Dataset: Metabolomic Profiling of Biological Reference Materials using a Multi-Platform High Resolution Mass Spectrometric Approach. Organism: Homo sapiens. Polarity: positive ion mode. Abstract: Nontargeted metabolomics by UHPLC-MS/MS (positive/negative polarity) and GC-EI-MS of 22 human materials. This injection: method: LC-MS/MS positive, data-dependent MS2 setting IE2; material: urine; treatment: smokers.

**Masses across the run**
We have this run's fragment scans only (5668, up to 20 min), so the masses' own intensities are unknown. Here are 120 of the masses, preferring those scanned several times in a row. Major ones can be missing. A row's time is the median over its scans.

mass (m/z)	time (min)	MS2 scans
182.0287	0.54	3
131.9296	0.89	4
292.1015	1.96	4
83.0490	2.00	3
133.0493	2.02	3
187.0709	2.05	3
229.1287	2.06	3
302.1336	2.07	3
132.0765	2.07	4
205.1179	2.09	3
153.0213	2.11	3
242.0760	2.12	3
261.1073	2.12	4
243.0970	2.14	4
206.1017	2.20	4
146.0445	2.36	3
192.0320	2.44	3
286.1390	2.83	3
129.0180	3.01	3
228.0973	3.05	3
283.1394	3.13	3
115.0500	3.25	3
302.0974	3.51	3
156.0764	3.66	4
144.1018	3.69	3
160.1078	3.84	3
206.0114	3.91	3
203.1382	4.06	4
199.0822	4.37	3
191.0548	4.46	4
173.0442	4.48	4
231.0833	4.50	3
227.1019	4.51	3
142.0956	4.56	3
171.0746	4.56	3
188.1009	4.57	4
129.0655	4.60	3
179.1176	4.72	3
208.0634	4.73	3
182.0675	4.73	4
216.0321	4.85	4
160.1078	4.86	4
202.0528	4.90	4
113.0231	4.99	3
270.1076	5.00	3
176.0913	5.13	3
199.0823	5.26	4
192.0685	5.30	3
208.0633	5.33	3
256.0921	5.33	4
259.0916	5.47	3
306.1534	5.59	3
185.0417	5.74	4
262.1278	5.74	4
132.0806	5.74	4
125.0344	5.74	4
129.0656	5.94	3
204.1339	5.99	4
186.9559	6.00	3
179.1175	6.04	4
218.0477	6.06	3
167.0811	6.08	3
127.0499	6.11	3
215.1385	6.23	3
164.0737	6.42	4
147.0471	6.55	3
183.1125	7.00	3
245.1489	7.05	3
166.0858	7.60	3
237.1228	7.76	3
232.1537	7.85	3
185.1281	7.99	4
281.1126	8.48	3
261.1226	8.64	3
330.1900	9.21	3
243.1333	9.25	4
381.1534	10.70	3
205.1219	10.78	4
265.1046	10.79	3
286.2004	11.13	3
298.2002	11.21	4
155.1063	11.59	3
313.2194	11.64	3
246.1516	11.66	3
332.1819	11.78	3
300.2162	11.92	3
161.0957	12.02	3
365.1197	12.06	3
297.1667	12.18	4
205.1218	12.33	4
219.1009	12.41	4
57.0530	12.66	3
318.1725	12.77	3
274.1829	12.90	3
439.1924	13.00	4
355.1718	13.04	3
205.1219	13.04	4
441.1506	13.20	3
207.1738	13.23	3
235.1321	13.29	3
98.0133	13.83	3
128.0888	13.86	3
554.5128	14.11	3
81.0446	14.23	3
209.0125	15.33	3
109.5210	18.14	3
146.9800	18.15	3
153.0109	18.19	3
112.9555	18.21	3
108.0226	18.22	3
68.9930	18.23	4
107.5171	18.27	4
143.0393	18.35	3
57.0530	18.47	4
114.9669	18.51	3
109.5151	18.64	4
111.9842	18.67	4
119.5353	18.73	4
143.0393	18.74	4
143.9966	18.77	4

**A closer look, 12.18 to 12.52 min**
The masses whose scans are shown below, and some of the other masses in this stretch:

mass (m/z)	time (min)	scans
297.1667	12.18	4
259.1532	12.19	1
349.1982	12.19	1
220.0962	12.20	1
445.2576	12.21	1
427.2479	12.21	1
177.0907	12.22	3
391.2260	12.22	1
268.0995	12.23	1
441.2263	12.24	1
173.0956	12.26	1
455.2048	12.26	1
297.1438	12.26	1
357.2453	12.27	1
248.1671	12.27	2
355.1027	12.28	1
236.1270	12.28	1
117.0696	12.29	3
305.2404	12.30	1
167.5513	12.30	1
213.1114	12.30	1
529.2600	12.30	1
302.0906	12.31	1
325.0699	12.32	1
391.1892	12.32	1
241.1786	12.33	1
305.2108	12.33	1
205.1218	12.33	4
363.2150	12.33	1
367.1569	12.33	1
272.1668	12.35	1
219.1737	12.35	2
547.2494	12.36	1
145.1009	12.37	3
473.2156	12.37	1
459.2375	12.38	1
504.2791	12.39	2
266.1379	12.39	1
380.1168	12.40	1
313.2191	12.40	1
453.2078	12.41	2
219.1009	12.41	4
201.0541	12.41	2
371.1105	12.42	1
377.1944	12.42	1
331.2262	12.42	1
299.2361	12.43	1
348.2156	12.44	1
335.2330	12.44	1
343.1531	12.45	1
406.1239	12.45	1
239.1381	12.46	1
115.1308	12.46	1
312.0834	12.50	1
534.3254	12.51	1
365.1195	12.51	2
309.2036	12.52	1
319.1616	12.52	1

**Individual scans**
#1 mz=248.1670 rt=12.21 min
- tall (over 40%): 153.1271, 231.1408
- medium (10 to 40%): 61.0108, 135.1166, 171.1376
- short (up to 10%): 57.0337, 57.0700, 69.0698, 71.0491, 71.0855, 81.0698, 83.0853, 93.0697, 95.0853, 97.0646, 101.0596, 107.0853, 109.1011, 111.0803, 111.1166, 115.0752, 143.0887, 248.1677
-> Composition C12H26NO2S+; not identified further. Estimated probability 0.98.
Peak formulas, by exact mass: 61.0108: C2H5S+ loss of C10H21NO2 | 69.0698: C5H9+ loss of C7H17NO2S | 81.0698: C6H9+ | 95.0853: C7H11+ | 97.0646: C6H9O+ | 111.1166: C8H15+ loss of C4H11NO2S | 135.1166: C10H15+ | 143.0887: C8H15S+ loss of C4H11NO2 | 153.1271: C10H17O+ | 171.1376: C10H19O2+ loss of C2H7NS | 231.1408: C12H23O2S+ loss of NH3 | 248.1677: C12H26NO2S+ (precursor)

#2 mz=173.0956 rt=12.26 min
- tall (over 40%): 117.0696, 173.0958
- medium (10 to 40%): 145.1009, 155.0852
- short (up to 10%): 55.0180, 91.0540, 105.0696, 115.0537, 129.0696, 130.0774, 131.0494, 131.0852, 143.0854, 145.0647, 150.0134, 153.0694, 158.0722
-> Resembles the [M+H]+ spectrum of 4-Phenyl-3-buten-2-one (CC(=O)C=Cc1ccccc1, m/z 147.0804); the precursor differs by +C2H2. That gives C12H12O ([M+H]+). Most simply C2H2 more (two carbons and a double bond), position undetermined. The formula is firmer than the structure.
Peak formulas, by exact mass: 55.0180: C3H3O+ loss of C9H10 | 91.0540: C7H7+ loss of C5H6O | 105.0696: C8H9+ loss of C4H4O | 115.0537: C9H7+ loss of C3H6O | 117.0696: C9H9+ loss of C3H4O | 129.0696: C10H9+ loss of C2H4O | 131.0852: C10H11+ loss of C2H2O | 143.0854: C11H11+ loss of CH2O | 145.0647: C10H9O+ loss of C2H4 | 145.1009: C11H13+ loss of CO | 155.0852: C12H11+ loss of H2O | 173.0958: C12H13O+ (precursor)

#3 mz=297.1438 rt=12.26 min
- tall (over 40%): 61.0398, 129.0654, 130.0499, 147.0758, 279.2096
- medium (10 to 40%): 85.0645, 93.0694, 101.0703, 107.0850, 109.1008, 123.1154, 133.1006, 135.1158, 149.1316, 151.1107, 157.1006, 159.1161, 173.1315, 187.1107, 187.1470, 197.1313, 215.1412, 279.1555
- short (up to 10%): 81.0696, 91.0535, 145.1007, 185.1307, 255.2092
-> Ion formula probably C14H21N2O5+. The call may need more than this one scan. Estimated probability 0.67.
Peak formulas, by exact mass: 81.0696: C6H9+ | 85.0645: C5H9O+ | 91.0535: C7H7+ | 93.0694: C7H9+ | 101.0703: C4H9N2O+ loss of C10H12O4 | 107.0850: C8H11+ loss of C6H10N2O5 | 109.1008: C8H13+ loss of C6H8N2O5 | 129.0654: C5H9N2O2+ loss of C9H12O3 | 130.0499: C5H8NO3+ loss of C9H13NO2 | 133.1006: C10H13+ loss of C4H8N2O5 | 135.1158: C10H15+ loss of C4H6N2O5 | 145.1007: C11H13+ loss of C3H8N2O5 | 147.0758: C5H11N2O3+ loss of C9H10O2 | 149.1316: C11H17+ loss of C3H4N2O5 | 151.1107: C10H15O+ loss of C4H6N2O4 | 157.1006: C12H13+ loss of C2H8N2O5 | 159.1161: C12H15+ loss of C2H6N2O5 | 173.1315: C13H17+ loss of CH4N2O5 | 187.1107: C13H15O+ loss of CH6N2O4

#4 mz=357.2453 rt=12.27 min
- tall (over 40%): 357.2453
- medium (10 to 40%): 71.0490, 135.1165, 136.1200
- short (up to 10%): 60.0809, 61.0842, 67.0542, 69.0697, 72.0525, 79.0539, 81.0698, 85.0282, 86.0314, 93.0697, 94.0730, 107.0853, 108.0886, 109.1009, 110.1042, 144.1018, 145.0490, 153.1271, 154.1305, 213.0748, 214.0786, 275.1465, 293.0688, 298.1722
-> Losses from the precursor: C3H9N to 298.1722. Low-mass fragments fit 153.1271 C10H17O+, 144.1018 C7H14NO2+, 135.1165 C10H15+, 109.1009 C8H13+, 107.0853 C8H11+, 93.0697 C7H9+, 85.0282 C4H5O2+, 81.0698 C6H9+, 79.0539 C6H7+, 71.0490 C4H7O+, 69.0697 C5H9+, 67.0542 C5H7+, 60.0809 C3H10N+. Often a marker: 85.0282 (the acylcarnitine marker); isomers are possible. Formula: undetermined. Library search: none.

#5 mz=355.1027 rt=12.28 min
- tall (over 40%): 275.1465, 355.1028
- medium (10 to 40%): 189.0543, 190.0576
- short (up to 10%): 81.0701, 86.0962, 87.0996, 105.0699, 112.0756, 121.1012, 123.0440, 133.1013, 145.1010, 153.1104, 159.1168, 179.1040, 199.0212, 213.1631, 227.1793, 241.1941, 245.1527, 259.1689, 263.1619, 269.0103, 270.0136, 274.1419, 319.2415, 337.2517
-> Losses from the precursor: SO3 to 275.1465. Low-mass fragments fit 86.0962 C5H12N+. Formula: undetermined. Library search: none.

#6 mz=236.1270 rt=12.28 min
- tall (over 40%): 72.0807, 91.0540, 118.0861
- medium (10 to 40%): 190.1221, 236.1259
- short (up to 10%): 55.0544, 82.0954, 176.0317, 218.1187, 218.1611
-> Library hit: CC(C)C(NC(=O)Cc1ccccc1)C(=O)O; C13H17NO3; [M+H]+.
Peak formulas, by exact mass: 55.0544: C4H7+ loss of C9H11NO3 | 72.0807: C4H10N+ valine immonium | 91.0540: C7H7+ benzyl/tropylium | 118.0861: C5H12NO2+ (piece *NC(C(=O)O)C(C)C) | 190.1221: C12H16NO+ loss of CH2O2 | 236.1259: C13H18NO3+ (precursor)

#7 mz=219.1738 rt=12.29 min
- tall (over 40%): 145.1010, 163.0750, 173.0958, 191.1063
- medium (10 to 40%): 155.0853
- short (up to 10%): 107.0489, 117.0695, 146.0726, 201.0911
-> Composition C15H23O+; not identified further.

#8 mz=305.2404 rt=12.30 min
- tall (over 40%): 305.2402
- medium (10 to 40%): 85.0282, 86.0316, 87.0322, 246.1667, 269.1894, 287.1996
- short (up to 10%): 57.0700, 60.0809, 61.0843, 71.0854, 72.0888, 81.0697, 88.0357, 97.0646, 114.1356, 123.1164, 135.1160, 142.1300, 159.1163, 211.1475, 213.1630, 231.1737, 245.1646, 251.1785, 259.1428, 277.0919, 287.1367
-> Losses from the precursor: C3H9N to 246.1667. Low-mass fragments fit 85.0282 C4H5O2+, 81.0697 C6H9+, 71.0854 C5H11+, 60.0809 C3H10N+. Often a marker: 85.0282 (the acylcarnitine marker); isomers are possible. Formula: undetermined. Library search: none.

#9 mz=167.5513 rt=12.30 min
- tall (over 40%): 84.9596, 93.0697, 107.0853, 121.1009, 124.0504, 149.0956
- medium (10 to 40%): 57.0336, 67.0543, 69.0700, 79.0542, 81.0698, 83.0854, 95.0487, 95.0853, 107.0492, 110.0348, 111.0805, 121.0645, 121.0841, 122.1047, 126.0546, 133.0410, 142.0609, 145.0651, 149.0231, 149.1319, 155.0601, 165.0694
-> Formula: undetermined. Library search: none.

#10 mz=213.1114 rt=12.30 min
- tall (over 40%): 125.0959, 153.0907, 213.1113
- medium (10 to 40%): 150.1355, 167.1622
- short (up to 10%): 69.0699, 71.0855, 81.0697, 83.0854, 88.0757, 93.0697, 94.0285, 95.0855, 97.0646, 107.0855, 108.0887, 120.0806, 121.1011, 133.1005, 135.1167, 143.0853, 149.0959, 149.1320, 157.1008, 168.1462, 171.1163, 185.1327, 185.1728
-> Ion formula probably C11H17O4+. The call may need more than this one scan. Estimated probability 0.79.
Peak formulas, by exact mass: 69.0699: C5H9+ loss of C6H8O4 | 71.0855: C5H11+ loss of C6H6O4 | 81.0697: C6H9+ loss of C5H8O4 | 83.0854: C6H11+ loss of C5H6O4 | 93.0697: C7H9+ loss of C4H8O4 | 107.0855: C8H11+ loss of C3H6O4 | 125.0959: C8H13O+ loss of C3H4O3 | 149.0959: C10H13O+ loss of CH2O2 + H2O | 153.0907: C9H13O2+ loss of C2H4O2 | 213.1113: C11H17O4+ (precursor)

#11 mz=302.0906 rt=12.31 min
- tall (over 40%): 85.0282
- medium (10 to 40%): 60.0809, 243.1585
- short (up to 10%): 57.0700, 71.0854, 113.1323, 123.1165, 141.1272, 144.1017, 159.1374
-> Low-mass fragments fit 85.0282 C4H5O2+, 71.0854 C5H11+, 60.0809 C3H10N+. Often a marker: 85.0282 (the acylcarnitine marker); isomers are possible. Formula: undetermined. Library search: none.

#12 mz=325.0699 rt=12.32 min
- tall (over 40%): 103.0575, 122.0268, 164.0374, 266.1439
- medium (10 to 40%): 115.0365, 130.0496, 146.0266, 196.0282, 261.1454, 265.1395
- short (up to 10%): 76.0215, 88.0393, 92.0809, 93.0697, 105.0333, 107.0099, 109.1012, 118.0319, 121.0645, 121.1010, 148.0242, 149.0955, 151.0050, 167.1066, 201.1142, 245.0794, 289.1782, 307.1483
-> Tentatively CSCCCCNC(=S)SCC(NC(C)=O)C(=O)O (C11H20N2O3S3, [M+H]+). Estimated probability 0.59. Class: Carboxylic acids and derivatives.
Peak formulas, by exact mass: 76.0215: C2H6NS+ | 88.0393: C3H6NO2+ | 93.0697: C7H9+ | 103.0575: C5H11S+ | 105.0333: C7H5O+ | 118.0319: C4H8NOS+ | 121.1010: C9H13+ | 122.0268: C3H8NO2S+ | 130.0496: C5H8NO3+ loss of C6H13NS3 | 146.0266: C5H8NO2S+ loss of C6H13NOS2 | 148.0242: C5H10NS2+ loss of C6H11NO3S | 149.0955: C10H13O+ | 164.0374: C5H10NO3S+ loss of C6H11NS2 | 196.0282: C6H14NS3+ loss of C5H7NO3
Structure candidates for C11H20N2O3S3 [M+H]+, most likely first: CSCCCCNC(=S)SCC(NC(C)=O)C(=O)O 0.59 | other 0.41

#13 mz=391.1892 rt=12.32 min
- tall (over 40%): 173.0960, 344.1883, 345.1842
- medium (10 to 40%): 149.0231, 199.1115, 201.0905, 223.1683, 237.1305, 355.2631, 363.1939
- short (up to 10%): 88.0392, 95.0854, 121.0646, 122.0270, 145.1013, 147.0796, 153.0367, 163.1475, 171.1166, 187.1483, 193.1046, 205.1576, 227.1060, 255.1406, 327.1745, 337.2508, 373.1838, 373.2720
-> Likely formula C25H26O4 ([M+H]+, ion C25H27O4+). Estimated probability 0.70.
Peak formulas, by exact mass: 121.0646: C8H9O+ | 147.0796: C10H11O+ | 149.0231: C8H5O3+ | 163.1475: C12H19+ | 171.1166: C13H15+ | 173.0960: C12H13O+ | 199.1115: C14H15O+ loss of C11H12O3 | 201.0905: C13H13O2+ loss of C12H14O2 | 205.1576: C14H21O+ loss of C11H6O3 | 227.1060: C15H15O2+ loss of C10H12O2 | 327.1745: C24H23O+ loss of CH2O2 + H2O | 345.1842: C24H25O2+ loss of CH2O2 | 363.1939: C24H27O3+ loss of CO

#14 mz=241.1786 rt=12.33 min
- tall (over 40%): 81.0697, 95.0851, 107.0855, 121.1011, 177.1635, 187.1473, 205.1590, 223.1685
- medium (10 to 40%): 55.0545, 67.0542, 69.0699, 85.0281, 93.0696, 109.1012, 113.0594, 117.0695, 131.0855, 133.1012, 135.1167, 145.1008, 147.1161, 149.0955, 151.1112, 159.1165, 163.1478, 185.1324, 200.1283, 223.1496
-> Level 4: C14H24O3 | [M+H]+.
Peak formulas, by exact mass: 55.0545: C4H7+ loss of C10H18O3 | 67.0542: C5H7+ loss of C9H18O3 | 69.0699: C5H9+ loss of C9H16O3 | 81.0697: C6H9+ loss of C8H16O3 | 85.0281: C4H5O2+ loss of C10H20O | 93.0696: C7H9+ loss of C7H16O3 | 95.0851: C7H11+ loss of C7H14O3 | 107.0855: C8H11+ loss of C6H14O3 | 109.1012: C8H13+ loss of C6H12O3 | 113.0594: C6H9O2+ loss of C8H16O | 117.0695: C9H9+ | 121.1011: C9H13+ loss of C5H12O3 | 131.0855: C10H11+ | 135.1167: C10H15+ loss of C4H10O3 | 145.1008: C11H13+ | 147.1161: C11H15+ | 151.1112: C10H15O+ loss of C4H10O2 | 159.1165: C12H15+ | 163.1478: C12H19+ loss of C2H6O3 | 177.1635: C13H21+ loss of CH2O2 + H2O | 187.1473: C14H19+ loss of 3 H2O | 205.1590: C14H21O+ loss of 2 H2O | 223.1685: C14H23O2+ loss of H2O

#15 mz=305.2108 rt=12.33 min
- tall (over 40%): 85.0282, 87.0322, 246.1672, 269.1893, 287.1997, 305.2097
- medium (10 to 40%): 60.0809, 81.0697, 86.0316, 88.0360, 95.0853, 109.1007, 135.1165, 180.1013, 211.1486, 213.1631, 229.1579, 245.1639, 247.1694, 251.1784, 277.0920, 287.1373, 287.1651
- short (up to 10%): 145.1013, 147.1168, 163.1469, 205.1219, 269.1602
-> Composition C19H29O3+; not identified further. Estimated probability 1.00.
Peak formulas, by exact mass: 81.0697: C6H9+ | 85.0282: C4H5O2+ | 95.0853: C7H11+ | 109.1007: C8H13+ loss of C11H16O3 | 135.1165: C10H15+ loss of C9H14O3 | 145.1013: C11H13+ loss of C8H16O3 | 147.1168: C11H15+ loss of C8H14O3 | 163.1469: C12H19+ loss of C7H10O3 | 205.1219: C13H17O2+ loss of C6H12O | 211.1486: C16H19+ | 213.1631: C16H21+ loss of C3H8O3 | 229.1579: C16H21O+ loss of C3H8O2 | 251.1784: C19H23+ loss of 3 H2O | 269.1893: C19H25O+ loss of 2 H2O | 287.1997: C19H27O2+ loss of H2O | 305.2097: C19H29O3+ (precursor)

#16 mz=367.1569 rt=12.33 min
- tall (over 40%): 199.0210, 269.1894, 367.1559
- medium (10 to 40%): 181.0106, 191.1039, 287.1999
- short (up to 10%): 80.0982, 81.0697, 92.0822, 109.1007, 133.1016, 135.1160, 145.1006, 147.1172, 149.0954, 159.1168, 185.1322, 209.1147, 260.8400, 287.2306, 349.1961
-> Likely formula C19H26O5S ([M+H]+, ion C19H27O5S+). This scan alone may not settle the call. Estimated probability 0.73.
Peak formulas, by exact mass: 199.0210: C12H7OS+ | 269.1894: C19H25O+ loss of H2O4S | 287.1999: C19H27O2+ loss of SO3 | 367.1559: C19H27O5S+ (precursor)

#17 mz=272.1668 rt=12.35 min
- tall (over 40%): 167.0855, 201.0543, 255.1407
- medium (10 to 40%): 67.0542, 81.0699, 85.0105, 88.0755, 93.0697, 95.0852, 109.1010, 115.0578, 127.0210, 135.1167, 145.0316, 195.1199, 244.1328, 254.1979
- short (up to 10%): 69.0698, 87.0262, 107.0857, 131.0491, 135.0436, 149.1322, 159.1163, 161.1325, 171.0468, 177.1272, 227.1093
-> Losses from the precursor: NH3 to 255.1407. Low-mass fragments fit 149.1322 C11H17+, 135.1167 C10H15+, 109.1010 C8H13+, 107.0857 C8H11+, 95.0852 C7H11+, 93.0697 C7H9+, 88.0755 C4H10NO+, 81.0699 C6H9+, 69.0698 C5H9+, 67.0542 C5H7+. Formula: undetermined. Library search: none.

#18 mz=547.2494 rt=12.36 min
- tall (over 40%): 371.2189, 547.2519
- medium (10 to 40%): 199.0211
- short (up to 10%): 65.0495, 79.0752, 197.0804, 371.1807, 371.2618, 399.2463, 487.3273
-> Ion formula probably C27H40NaO10+. Estimated probability 0.74.
Peak formulas, by exact mass: 197.0804: C10H13O4+ | 199.0211: C6H8NaO6+ | 371.2189: C21H32NaO4+ loss of C6H8O6 | 547.2519: C27H40NaO10+ (precursor)
Structure candidates for C27H40O10 [M+Na]+, most likely first: CC12CC(=O)C3C(CCC4CC(O)CCC43C)C1CCC2C(=O)COC1OC(C(=O)O)C(O)C(O)C1O 0.12 | other 0.88

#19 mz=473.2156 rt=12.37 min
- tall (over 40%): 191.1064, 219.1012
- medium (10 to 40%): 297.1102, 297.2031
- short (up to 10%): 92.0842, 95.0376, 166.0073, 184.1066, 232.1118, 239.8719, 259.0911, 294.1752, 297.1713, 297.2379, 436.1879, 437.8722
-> Ion formula probably C26H33O8+. This scan alone may not settle the call. Estimated probability 0.89.
Peak formulas, by exact mass: 191.1064: C12H15O2+ | 219.1012: C13H15O3+

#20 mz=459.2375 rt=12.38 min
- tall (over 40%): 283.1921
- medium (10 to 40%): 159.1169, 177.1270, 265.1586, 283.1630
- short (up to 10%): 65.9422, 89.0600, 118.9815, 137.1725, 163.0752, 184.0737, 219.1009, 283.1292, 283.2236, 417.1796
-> Low-mass fragments fit 159.1169 C12H15+. Formula: undetermined. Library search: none.

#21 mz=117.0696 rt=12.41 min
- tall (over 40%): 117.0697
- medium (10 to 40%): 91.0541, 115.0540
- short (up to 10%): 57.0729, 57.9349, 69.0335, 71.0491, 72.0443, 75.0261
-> Composition C9H9+; not identified further.

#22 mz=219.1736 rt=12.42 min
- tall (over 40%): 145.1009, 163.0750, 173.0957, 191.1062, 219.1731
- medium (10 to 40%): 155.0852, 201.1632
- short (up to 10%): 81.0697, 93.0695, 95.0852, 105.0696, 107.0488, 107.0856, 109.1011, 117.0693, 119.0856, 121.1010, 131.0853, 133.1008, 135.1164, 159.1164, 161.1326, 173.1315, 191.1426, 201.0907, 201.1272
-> Composition C15H23O+; not identified further.

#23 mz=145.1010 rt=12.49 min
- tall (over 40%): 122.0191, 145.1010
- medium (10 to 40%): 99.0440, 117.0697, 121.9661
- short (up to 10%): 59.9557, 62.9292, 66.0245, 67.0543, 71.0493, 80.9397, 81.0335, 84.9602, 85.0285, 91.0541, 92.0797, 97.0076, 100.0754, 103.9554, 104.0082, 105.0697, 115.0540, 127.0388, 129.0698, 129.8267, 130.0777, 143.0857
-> Ion formula probably C11H13+. Possibly formed in the source.

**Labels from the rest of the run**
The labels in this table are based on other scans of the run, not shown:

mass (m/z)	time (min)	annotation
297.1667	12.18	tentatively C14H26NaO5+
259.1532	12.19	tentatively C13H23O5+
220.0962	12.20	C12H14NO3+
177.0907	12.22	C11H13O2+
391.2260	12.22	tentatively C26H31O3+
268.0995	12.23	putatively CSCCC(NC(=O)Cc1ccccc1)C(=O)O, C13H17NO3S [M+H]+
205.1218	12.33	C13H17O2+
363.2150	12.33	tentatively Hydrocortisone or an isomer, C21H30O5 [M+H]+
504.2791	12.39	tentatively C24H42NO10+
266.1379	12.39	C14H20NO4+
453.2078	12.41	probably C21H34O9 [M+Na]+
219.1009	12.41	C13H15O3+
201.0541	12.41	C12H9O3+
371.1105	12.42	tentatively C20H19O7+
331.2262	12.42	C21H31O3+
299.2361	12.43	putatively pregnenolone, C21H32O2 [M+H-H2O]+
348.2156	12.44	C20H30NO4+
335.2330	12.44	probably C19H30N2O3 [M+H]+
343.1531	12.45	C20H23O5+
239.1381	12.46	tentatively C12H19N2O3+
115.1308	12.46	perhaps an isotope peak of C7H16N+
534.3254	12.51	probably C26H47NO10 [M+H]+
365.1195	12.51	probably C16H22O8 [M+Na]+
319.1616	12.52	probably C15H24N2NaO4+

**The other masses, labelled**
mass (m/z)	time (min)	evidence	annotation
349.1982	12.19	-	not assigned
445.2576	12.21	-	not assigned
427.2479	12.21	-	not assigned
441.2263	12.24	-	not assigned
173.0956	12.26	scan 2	probably C12H12O [M+H]+
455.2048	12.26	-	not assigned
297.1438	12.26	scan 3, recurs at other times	tentatively C14H21N2O5+ (perhaps background, or a peak's tail)
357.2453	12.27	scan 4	not assigned
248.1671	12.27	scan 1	C12H26NO2S+
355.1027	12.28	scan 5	not assigned
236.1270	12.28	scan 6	putatively CC(C)C(NC(=O)Cc1ccccc1)C(=O)O, C13H17NO3 [M+H]+
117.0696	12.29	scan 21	probably C9H9+
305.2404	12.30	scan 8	not assigned
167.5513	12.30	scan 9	not assigned
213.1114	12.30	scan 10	tentatively C11H17O4+
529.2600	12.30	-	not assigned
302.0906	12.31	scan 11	not assigned
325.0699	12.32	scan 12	tentatively CSCCCCNC(=S)SCC(NC(C)=O)C(=O)O, C11H20N2O3S3 [M+H]+
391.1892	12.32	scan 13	probably C25H26O4 [M+H]+
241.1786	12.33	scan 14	probably C14H24O3 [M+H]+
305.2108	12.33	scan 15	C19H29O3+
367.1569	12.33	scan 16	probably C19H26O5S [M+H]+
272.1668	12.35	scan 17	not assigned
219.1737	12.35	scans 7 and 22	probably C15H23O+
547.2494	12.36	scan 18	tentatively C27H40NaO10+
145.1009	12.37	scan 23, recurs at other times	tentatively C11H13+ (perhaps background, or a peak's tail)
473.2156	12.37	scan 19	tentatively C26H33O8+
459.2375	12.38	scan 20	not assigned
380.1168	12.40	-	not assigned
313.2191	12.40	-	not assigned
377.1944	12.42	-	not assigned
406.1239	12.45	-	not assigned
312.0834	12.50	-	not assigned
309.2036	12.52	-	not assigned